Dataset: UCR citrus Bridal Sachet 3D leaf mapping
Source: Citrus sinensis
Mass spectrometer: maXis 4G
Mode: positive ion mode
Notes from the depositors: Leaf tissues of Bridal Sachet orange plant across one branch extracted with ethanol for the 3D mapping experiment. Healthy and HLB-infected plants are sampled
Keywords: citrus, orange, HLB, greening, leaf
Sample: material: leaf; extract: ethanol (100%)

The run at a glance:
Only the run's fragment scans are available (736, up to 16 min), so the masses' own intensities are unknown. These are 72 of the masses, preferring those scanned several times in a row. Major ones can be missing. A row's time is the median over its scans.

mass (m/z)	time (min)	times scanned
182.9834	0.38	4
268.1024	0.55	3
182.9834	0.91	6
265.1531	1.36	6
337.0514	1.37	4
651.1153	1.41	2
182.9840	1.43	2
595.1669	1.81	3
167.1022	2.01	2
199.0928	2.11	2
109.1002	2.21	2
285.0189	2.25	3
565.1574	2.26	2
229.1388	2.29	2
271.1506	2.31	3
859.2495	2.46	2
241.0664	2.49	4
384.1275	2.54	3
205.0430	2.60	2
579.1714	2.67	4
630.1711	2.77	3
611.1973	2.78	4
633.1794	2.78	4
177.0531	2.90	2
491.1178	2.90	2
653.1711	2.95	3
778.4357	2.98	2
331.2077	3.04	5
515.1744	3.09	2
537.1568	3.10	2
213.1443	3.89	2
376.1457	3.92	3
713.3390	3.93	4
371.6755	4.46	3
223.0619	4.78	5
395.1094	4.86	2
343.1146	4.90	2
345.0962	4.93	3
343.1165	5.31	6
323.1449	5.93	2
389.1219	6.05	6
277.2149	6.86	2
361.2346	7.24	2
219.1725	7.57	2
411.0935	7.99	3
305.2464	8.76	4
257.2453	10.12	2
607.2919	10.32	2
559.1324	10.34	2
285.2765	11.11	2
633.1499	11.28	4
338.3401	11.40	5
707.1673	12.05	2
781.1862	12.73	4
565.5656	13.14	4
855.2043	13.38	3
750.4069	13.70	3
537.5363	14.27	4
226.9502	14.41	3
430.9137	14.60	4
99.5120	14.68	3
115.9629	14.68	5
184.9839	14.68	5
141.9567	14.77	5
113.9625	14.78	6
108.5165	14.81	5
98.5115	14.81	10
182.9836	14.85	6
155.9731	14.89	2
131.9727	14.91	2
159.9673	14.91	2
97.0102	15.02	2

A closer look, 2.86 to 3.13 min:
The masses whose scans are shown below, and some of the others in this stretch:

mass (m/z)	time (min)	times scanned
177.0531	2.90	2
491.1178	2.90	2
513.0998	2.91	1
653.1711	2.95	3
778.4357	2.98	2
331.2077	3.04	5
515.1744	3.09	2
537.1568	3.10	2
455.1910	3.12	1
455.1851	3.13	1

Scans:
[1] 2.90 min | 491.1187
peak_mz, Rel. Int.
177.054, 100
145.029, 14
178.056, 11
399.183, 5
Best ion formula, uncertain: C23H23O12+. This scan alone may not settle the call. Estimated probability 0.82.
Annotated peaks:
- 177.054: C10H9O3+
- 145.029: C9H5O2+

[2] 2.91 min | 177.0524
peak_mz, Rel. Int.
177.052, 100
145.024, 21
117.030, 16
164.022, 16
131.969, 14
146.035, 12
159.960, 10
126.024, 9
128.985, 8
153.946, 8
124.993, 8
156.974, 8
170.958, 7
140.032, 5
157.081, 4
Best ion formula, uncertain: C8H10NaO3+. Possibly formed in the source.

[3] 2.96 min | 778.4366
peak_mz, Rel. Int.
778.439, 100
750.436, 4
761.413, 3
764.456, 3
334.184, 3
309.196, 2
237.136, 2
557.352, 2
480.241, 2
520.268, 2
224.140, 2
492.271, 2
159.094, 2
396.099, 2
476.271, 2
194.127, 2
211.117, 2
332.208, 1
Best ion formula, uncertain: C32H69NNaO18+. Another ion of the same compound would help confirm this.

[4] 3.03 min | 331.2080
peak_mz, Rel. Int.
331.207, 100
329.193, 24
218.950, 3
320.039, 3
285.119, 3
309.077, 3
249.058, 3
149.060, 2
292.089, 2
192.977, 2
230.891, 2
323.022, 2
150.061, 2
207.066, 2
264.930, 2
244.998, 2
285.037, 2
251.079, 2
Best ion formula, uncertain: C15H32NaO6+. Another ion of the same compound would help confirm this.

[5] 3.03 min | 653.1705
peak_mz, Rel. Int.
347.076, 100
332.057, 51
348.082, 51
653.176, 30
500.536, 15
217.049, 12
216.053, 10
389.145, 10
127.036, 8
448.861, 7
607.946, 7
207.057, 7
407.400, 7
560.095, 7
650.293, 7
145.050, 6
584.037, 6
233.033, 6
C29H33O17+; most likely C29H32O17 as [M+H]+. No structure assigned. Estimated probability 0.76.
Annotated peaks:
- 653.176: C29H33O17+ precursor
- 389.145: C17H25O10+
- 347.076: C17H15O8+
- 217.049: C12H9O4+
- 145.050: C6H9O4+
Ranked candidates for C29H32O17 [M+H]+:
- 0.15 COc1cc(-c2oc3c(OC)c(O)cc(O)c3c(=O)c2OC2OC(COC(=O)CC(C)(O)CC(=O)O)C(O)C(O)C2O)ccc1O
- 0.85 none of these

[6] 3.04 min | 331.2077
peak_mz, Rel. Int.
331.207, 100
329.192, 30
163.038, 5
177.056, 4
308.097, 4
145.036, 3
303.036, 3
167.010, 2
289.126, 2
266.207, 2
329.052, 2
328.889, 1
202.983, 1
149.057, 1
Best ion formula, uncertain: C15H32NaO6+. Another ion of the same compound would help confirm this.

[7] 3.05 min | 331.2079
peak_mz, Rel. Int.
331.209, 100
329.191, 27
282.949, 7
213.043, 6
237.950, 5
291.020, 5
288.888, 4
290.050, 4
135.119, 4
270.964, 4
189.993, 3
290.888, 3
Best ion formula, uncertain: C15H32NaO6+. Another ion of the same compound would help confirm this.

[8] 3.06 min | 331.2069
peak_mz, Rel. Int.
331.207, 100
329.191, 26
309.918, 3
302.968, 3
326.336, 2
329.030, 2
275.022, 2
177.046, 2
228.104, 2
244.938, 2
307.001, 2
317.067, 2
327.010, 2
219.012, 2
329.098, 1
Ion formula C15H32NaO6+; adduct and structure open. Another ion of the same compound would help confirm this.

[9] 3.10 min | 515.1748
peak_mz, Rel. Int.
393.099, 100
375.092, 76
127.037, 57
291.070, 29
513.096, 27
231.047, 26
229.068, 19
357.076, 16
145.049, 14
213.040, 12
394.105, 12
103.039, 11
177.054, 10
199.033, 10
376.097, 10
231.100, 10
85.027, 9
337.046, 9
C23H31O13+; most likely C23H30O13 as [M+H]+. No structure assigned. Estimated probability 0.75.
Annotated peaks:
- 393.099: C15H21O12+
- 375.092: C15H19O11+
- 291.070: C11H15O9+
- 231.100: C14H15O3+
- 231.047: C9H11O7+
- 229.068: C10H13O6+
- 213.040: C9H9O6+
- 177.054: C10H9O3+
- 145.049: C6H9O4+
- 127.037: C6H7O3+
- 103.039: C4H7O3+
- 85.027: C4H5O2+

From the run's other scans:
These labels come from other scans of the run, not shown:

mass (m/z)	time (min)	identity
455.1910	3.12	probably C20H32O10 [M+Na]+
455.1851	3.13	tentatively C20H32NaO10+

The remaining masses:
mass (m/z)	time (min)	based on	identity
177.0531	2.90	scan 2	tentatively C8H10NaO3+
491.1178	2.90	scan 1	tentatively C23H23O12+
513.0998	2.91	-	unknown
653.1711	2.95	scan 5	probably C29H32O17 [M+H]+
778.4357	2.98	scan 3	tentatively C32H69NNaO18+
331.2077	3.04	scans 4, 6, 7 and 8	tentatively C15H32NaO6+
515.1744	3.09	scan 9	probably C23H30O13 [M+H]+
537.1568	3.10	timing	probably [M+Na]+ of the molecule that gives 515.1744 (C23H30O13)

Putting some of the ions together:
- At 3.09 min, 2 masses probably come from one molecule, C23H30O13: 515.1744 [M+H]+ and 537.1568 [M+Na]+.